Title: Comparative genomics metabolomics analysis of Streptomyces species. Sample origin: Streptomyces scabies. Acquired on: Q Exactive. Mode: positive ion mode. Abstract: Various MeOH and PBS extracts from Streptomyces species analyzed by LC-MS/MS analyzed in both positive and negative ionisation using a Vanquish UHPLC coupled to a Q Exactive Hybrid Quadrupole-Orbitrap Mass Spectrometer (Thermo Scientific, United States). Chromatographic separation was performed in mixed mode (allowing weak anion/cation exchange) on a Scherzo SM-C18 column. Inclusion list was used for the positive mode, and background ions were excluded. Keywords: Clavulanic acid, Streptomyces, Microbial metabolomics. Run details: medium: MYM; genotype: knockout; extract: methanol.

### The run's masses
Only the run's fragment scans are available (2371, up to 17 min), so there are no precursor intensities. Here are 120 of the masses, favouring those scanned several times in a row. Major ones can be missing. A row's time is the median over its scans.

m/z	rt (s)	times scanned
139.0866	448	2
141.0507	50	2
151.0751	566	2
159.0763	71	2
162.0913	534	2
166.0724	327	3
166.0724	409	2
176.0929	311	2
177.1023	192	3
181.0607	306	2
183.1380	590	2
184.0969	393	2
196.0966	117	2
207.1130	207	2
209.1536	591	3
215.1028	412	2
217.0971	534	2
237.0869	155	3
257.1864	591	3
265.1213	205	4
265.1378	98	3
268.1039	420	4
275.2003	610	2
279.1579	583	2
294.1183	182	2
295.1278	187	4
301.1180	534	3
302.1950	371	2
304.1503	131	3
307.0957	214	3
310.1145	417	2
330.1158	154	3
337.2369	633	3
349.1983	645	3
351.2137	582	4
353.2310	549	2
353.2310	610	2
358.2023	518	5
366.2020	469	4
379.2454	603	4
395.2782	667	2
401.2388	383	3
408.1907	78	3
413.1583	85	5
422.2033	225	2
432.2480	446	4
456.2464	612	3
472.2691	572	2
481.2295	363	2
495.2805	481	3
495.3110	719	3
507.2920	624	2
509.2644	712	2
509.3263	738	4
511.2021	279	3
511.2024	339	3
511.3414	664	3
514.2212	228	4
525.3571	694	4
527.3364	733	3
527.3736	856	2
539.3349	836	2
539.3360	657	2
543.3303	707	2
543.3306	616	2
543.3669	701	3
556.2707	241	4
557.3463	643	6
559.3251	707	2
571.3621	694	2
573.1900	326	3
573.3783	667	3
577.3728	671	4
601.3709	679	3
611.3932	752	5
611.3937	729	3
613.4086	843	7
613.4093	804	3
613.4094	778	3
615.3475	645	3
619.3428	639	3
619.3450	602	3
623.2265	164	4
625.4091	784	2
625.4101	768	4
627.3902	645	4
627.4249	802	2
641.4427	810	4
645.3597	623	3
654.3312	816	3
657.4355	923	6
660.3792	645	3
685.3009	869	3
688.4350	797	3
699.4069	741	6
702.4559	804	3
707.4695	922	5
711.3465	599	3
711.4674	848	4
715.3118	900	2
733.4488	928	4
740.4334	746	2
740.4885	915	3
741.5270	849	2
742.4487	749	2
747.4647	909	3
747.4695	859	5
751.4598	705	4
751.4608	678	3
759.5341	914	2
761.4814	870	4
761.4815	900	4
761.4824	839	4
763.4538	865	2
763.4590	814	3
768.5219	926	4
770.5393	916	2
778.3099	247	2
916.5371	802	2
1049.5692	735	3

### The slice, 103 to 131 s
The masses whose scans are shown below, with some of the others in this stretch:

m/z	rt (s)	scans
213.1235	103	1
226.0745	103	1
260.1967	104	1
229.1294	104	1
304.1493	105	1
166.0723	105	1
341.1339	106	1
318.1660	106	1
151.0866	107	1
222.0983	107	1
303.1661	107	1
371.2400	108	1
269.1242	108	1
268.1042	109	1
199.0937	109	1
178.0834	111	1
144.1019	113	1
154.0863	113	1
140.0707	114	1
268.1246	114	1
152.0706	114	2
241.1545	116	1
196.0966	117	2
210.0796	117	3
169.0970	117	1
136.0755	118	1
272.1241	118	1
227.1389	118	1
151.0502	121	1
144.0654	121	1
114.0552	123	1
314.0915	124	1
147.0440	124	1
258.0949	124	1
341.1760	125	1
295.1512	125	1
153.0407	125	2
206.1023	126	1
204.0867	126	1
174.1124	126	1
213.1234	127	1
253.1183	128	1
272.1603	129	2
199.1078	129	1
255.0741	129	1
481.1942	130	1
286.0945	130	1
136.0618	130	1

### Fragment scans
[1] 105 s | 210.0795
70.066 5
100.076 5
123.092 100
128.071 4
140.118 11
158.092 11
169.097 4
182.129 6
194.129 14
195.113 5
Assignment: Composition C7H16NO4S+; not identified further. This scan alone may not settle the call. Much of the strong signal is not assigned to this ion.

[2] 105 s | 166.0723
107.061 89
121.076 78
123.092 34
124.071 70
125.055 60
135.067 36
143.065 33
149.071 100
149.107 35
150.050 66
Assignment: Best ion formula, uncertain: C6H8N5O+. This scan alone may not settle the call. Much of the strong signal is not assigned to this ion.

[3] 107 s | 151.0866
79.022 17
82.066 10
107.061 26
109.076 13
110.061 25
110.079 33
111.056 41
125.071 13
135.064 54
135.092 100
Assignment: Composition C8H11N2O+; not identified further.

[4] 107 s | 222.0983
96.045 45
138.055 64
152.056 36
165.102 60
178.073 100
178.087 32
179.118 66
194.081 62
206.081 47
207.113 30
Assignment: Best ion formula, uncertain: C9H12N5O2+.

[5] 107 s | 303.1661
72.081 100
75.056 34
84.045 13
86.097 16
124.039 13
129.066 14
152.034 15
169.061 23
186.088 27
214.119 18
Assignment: Ion C12H23N4O5+, likely [M+H]+ of C12H22N4O5; structure open.
Peak assignments:
- 72.081 C4H10N+
- 75.056 C2H7N2O+
- 84.045 C4H6NO+
- 86.097 C5H12N+
- 124.039 C6H6NO2+
- 129.066 C5H9N2O2+
- 152.034 C7H6NO3+
- 169.061 C7H9N2O3+
- 186.088 C7H12N3O3+
- 214.119 C9H16N3O3+ loss of C3H7NO2
Ranked candidates for C12H22N4O5 [M+H]+:
- Val-Asn-Ala, CC(NC(=O)C(CC(N)=O)NC(=O)C(N)C(C)C)C(=O)O 0.10
- not listed 0.90

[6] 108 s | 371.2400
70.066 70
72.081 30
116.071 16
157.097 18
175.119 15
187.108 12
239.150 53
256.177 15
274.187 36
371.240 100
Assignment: Ion C16H31N6O4+, likely [M+H]+ of C16H30N6O4; structure open.
Peak assignments:
- 70.066 C4H8N+
- 72.081 C4H10N+
- 116.071 C5H10NO2+
- 157.097 C7H13N2O2+
- 175.119 C6H15N4O2+
- 187.108 C8H15N2O3+
- 239.150 C11H19N4O2+
- 256.177 C11H22N5O2+
- 274.187 C11H24N5O3+ loss of C5H7NO
- 371.240 C16H31N6O4+ precursor

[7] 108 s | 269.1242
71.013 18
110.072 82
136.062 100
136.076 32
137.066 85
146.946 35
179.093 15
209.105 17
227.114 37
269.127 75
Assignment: Mass differences fit C2H2O to 227.114. Small ions: 136.076 C8H10NO+, 136.062 C5H6N5+, 110.072 C5H8N3+.

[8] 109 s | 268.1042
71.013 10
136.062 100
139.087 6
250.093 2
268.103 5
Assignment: Ion C10H14N5O4+, likely [M+H]+ of C10H13N5O4; structure open. Class: Purine nucleosides.
Peak assignments:
- 71.013 C3H3O2+
- 136.062 C5H6N5+
- 139.087 C7H11N2O+
- 268.103 C10H14N5O4+ precursor
Ranked candidates for C10H13N5O4 [M+H]+:
- Adenosine, Nc1ncnc2c1ncn2C1OC(CO)C(O)C1O 0.36
- 5-[(6-aminopurin-9-yl)methyl]oxolane-2,3,4-triol, Nc1ncnc2c1ncn2CC1OC(O)C(O)C1O 0.04
- not listed 0.60

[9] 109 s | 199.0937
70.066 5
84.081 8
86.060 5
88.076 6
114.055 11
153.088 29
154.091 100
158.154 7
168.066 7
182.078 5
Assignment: Best ion formula, uncertain: C6H11N6O2+. This scan alone may not settle the call. Much of the strong signal is not assigned to this ion.

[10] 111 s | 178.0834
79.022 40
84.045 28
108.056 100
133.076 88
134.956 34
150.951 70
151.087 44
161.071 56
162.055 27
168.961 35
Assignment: Small ions: 133.076 C8H9N2+, 108.056 C5H6N3+, 84.045 C4H6NO+.

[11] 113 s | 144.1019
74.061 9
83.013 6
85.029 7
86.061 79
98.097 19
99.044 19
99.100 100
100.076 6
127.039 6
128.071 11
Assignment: Composition C7H14NO2+; not identified further.
Peak assignments:
- 74.061 C3H8NO+ loss of C4H6O
- 85.029 C4H5O2+ loss of C3H9N
- 86.061 C4H8NO+ loss of C3H6O
- 98.097 C6H12N+ loss of CH2O2
- 99.044 C5H7O2+ loss of C2H7N
- 100.076 C5H10NO+ loss of C2H4O
- 128.071 C6H10NO2+ loss of CH4

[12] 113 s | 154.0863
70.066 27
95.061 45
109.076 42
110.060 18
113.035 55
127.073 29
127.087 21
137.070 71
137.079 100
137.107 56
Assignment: Best ion formula, uncertain: C8H12NO2+. Much of the strong signal is not assigned to this ion.

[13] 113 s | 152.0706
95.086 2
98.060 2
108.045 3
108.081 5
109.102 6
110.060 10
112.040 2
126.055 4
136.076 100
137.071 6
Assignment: Composition C8H10NO2+; not identified further.

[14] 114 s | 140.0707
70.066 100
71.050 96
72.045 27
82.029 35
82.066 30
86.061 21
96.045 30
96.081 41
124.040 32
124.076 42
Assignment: Best ion formula, uncertain: C7H10NO2+.
Peak assignments:
- 70.066 C4H8N+ loss of C3H2O2
- 71.050 C4H7O+ loss of C3H3NO
- 72.045 C3H6NO+ loss of C4H4O
- 82.029 C4H4NO+ loss of C3H6O
- 82.066 C5H8N+ loss of C2H2O2
- 86.061 C4H8NO+ loss of C3H2O
- 96.045 C5H6NO+ loss of C2H4O
- 96.081 C6H10N+ loss of CO2
- 124.040 C6H6NO2+ loss of CH4

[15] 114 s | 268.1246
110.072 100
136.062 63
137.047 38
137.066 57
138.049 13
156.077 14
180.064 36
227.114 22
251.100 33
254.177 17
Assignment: Small ions: 136.062 C5H6N5+, 110.072 C5H8N3+.

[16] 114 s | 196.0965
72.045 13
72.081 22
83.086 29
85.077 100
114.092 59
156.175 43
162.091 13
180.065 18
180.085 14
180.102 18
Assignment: Composition C10H14NO3+; not identified further.
Peak assignments:
- 72.045 C3H6NO+
- 72.081 C4H10N+
- 83.086 C6H11+
- 114.092 C6H12NO+ loss of C4H2O2
- 180.065 C9H10NO3+ loss of CH4

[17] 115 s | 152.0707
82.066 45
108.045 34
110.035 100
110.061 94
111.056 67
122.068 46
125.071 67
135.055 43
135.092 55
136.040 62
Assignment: Ion C8H10NO2+, likely [M+H]+ of C8H9NO2; structure open.

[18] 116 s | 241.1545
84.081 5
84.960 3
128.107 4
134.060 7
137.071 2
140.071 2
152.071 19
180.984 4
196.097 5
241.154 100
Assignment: Best ion formula, uncertain: C12H21N2O3+.
Peak assignments:
- 84.081 C5H10N+
- 128.107 C7H14NO+
- 137.071 C7H9N2O+
- 140.071 C7H10NO2+
- 152.071 C8H10NO2+ loss of C4H11NO
- 196.097 C10H14NO3+ loss of C2H7N
- 241.154 C12H21N2O3+ precursor

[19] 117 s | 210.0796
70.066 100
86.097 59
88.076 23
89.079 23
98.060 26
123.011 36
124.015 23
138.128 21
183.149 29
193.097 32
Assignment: Best ion formula, uncertain: C7H16NO4S+.
Peak assignments:
- 70.066 C4H8N+
- 86.097 C5H12N+
- 88.076 C4H10NO+
- 98.060 C5H8NO+
- 123.011 C3H7O3S+ loss of C4H9NO
Ranked candidates for C7H15NO4S [M+H]+:
- 3[N-Morpholino]propane sulfonic acid, O=S(=O)(O)CCCN1CCOCC1 0.17
- not listed 0.83

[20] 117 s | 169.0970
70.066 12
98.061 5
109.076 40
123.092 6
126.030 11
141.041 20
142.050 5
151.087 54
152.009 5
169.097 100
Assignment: Ion C8H13N2O2+, likely [M+H]+ of C8H12N2O2; structure open.
Peak assignments:
- 70.066 C4H8N+ loss of C4H5NO2
- 98.061 C5H8NO+ loss of C3H5NO
- 109.076 C6H9N2+ loss of C2H4O2
- 123.092 C7H11N2+ loss of CH2O2
- 151.087 C8H11N2O+ loss of H2O
- 169.097 C8H13N2O2+ precursor

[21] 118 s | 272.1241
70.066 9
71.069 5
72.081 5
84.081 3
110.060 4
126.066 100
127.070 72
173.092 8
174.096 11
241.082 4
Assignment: Mass differences fit C6H10O4 to 126.066. Small ions: 173.092 C7H13N2O3+, 126.066 C5H8N3O+, 70.066 C4H8N+.

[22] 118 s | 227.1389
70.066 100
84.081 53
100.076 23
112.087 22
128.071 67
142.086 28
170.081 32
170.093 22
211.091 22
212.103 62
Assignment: Ion C11H19N2O3+, likely [M+H]+ of C11H18N2O3; structure open.
Peak assignments:
- 70.066 C4H8N+
- 84.081 C5H10N+
- 100.076 C5H10NO+
- 128.071 C6H10NO2+ loss of C5H9NO
- 142.086 C7H12NO2+ loss of C4H7NO
- 170.081 C8H12NO3+ loss of C3H7N

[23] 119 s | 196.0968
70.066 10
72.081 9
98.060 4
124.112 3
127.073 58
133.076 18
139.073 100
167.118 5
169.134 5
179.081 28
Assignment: Composition C10H14NO3+; not identified further. This scan alone may not settle the call. Much of the strong signal is not assigned to this ion.

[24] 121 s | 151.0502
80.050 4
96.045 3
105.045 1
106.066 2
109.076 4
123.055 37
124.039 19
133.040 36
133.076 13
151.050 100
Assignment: Ion C7H7N2O2+, likely [M+H]+ of C7H6N2O2; structure open.
Peak assignments:
- 80.050 C5H6N+ loss of C2HNO2
- 96.045 C5H6NO+ loss of C2HNO
- 123.055 C6H7N2O+ loss of CO
- 124.039 C6H6NO2+ loss of HCN
- 133.040 C7H5N2O+ loss of H2O
- 151.050 C7H7N2O2+ precursor

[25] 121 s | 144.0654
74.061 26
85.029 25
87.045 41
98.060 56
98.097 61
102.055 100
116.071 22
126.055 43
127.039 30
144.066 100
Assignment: Composition C6H10NO3+; not identified further.
Peak assignments:
- 74.061 C3H8NO+ loss of C3H2O2
- 85.029 C4H5O2+ loss of C2H5NO
- 87.045 C4H7O2+ loss of C2H3NO
- 98.060 C5H8NO+ loss of CH2O2
- 102.055 C4H8NO2+ loss of C2H2O
- 116.071 C5H10NO2+ loss of CO
- 126.055 C6H8NO2+ loss of H2O
- 127.039 C6H7O3+ loss of NH3
- 144.066 C6H10NO3+ precursor

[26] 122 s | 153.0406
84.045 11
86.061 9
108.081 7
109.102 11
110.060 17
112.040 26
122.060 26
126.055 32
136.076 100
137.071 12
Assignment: Best ion formula, uncertain: C5H5N4O2+. This scan alone may not settle the call. Much of the strong signal is not assigned to this ion.

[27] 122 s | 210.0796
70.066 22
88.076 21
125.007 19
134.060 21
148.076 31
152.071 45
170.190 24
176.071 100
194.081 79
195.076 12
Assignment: Best ion formula, uncertain: C7H16NO4S+. This scan alone may not settle the call. Much of the strong signal is not assigned to this ion.

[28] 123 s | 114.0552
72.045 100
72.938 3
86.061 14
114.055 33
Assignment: Best ion formula, uncertain: C5H8NO2+.
Peak assignments:
- 72.045 C3H6NO+ loss of C2H2O
- 86.061 C4H8NO+ loss of CO
- 114.055 C5H8NO2+ precursor

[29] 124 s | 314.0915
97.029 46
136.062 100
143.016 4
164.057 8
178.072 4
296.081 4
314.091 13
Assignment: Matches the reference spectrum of 5'-Deoxy-5'-(methylsulfinyl)adenosine. Formula C11H15N5O4S, ion [M+H]+, structure CS(=O)CC1OC(n2cnc3c(N)ncnc32)C(O)C1O.
Peak assignments:
- 97.029 C5H5O2+
- 136.062 C5H6N5+ protonated adenine
- 143.016 C6H7O2S+
- 164.057 C6H6N5O+
- 178.072 C7H8N5O+
- 314.091 C11H16N5O4S+ precursor

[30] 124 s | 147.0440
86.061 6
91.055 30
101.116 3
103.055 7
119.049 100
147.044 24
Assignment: Composition C9H7O2+; not identified further.
Peak assignments:
- 91.055 C7H7+ loss of C2O2
- 103.055 C8H7+ loss of CO2
- 119.049 C8H7O+ loss of CO
- 147.044 C9H7O2+ precursor

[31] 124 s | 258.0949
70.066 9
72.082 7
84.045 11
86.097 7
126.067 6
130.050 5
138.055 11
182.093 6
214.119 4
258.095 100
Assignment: Likely Methyl 2-acetamido-2-deoxy-glucopyranoside, COC1OC(CO)C(O)C(O)C1NC(C)=O (C9H17NO6, [M+Na]+). This scan alone may not settle the call.
Peak assignments:
- 70.066 C4H8N+
- 72.082 C4H10N+
- 84.045 C4H6NO+
- 86.097 C5H12N+
- 130.050 C5H8NO3+
- 138.055 C7H8NO2+
- 258.095 C9H17NNaO6+ precursor
Ranked candidates for C9H17NO6 [M+Na]+:
- Methyl 2-acetamido-2-deoxy-glucopyranoside, COC1OC(CO)C(O)C(O)C1NC(C)=O 0.72
- not listed 0.28

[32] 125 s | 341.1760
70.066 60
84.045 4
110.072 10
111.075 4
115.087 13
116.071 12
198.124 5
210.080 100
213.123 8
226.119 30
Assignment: Small ions: 116.071 C5H10NO2+, 115.087 C5H11N2O+, 110.072 C5H8N3+.

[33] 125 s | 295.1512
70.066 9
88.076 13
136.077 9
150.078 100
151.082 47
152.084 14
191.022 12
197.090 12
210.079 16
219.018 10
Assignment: Small ions: 150.078 C6H8N5+, 88.076 C4H10NO+, 70.066 C4H8N+.

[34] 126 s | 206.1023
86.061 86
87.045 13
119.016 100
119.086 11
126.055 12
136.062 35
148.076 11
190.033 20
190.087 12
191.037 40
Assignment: Composition C8H16NO5+; not identified further. This scan alone may not settle the call. Much of the strong signal is not assigned to this ion.

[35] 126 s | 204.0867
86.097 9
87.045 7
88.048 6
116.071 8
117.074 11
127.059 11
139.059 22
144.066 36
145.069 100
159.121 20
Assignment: Ion C8H14NO5+, likely [M+H]+ of C8H13NO5; structure open. Much of the strong signal is not assigned to this ion.

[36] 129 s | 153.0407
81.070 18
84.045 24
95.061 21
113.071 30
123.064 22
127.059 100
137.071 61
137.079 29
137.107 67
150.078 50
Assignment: Best ion formula, uncertain: C5H5N4O2+. This scan alone may not settle the call. Much of the strong signal is not assigned to this ion.

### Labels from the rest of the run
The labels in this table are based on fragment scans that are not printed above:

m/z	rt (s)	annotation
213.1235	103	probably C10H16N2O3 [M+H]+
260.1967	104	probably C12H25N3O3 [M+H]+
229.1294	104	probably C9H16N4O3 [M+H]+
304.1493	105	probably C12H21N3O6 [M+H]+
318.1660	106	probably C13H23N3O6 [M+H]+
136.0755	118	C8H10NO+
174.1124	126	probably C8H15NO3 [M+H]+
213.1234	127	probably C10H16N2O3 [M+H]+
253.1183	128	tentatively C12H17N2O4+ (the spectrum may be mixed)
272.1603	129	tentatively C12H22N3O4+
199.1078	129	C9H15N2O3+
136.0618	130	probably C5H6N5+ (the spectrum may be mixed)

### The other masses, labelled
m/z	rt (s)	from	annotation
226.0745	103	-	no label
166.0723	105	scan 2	tentatively C6H8N5O+ (the spectrum may be mixed)
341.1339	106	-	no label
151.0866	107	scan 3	probably C8H11N2O+
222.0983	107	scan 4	tentatively C9H12N5O2+
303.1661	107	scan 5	probably C12H22N4O5 [M+H]+
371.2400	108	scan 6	probably C16H30N6O4 [M+H]+
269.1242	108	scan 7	no label
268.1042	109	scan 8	probably C10H13N5O4 [M+H]+
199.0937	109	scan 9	tentatively C6H11N6O2+ (the spectrum may be mixed)
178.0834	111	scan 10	no label
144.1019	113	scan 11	C7H14NO2+
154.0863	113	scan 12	tentatively C8H12NO2+ (the spectrum may be mixed)
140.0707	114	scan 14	tentatively C7H10NO2+
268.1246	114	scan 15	no label
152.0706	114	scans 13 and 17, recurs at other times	probably C8H9NO2 [M+H]+ (perhaps background, or a peak's tail)
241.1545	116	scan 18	tentatively C12H21N2O3+
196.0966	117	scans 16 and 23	C10H14NO3+
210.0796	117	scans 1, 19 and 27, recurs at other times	probably C7H16NO4S+ (the spectrum may be mixed) (perhaps background, or a peak's tail)
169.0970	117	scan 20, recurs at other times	probably C8H12N2O2 [M+H]+ (perhaps background, or a peak's tail)
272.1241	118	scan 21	no label
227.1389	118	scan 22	probably C11H18N2O3 [M+H]+
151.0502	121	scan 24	probably C7H6N2O2 [M+H]+
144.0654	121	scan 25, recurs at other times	C6H10NO3+ (perhaps background, or a peak's tail)
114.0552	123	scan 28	tentatively C5H8NO2+
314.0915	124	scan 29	putatively 5'-Deoxy-5'-(methylsulfinyl)adenosine, C11H15N5O4S [M+H]+
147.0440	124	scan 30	C9H7O2+
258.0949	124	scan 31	likely Methyl 2-acetamido-2-deoxy-glucopyranoside, C9H17NO6 [M+Na]+
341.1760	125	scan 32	no label
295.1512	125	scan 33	no label
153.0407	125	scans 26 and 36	tentatively C5H5N4O2+ (the spectrum may be mixed)
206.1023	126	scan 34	probably C8H16NO5+ (the spectrum may be mixed)
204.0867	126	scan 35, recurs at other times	probably C8H13NO5 [M+H]+ (the spectrum may be mixed) (perhaps background, or a peak's tail)
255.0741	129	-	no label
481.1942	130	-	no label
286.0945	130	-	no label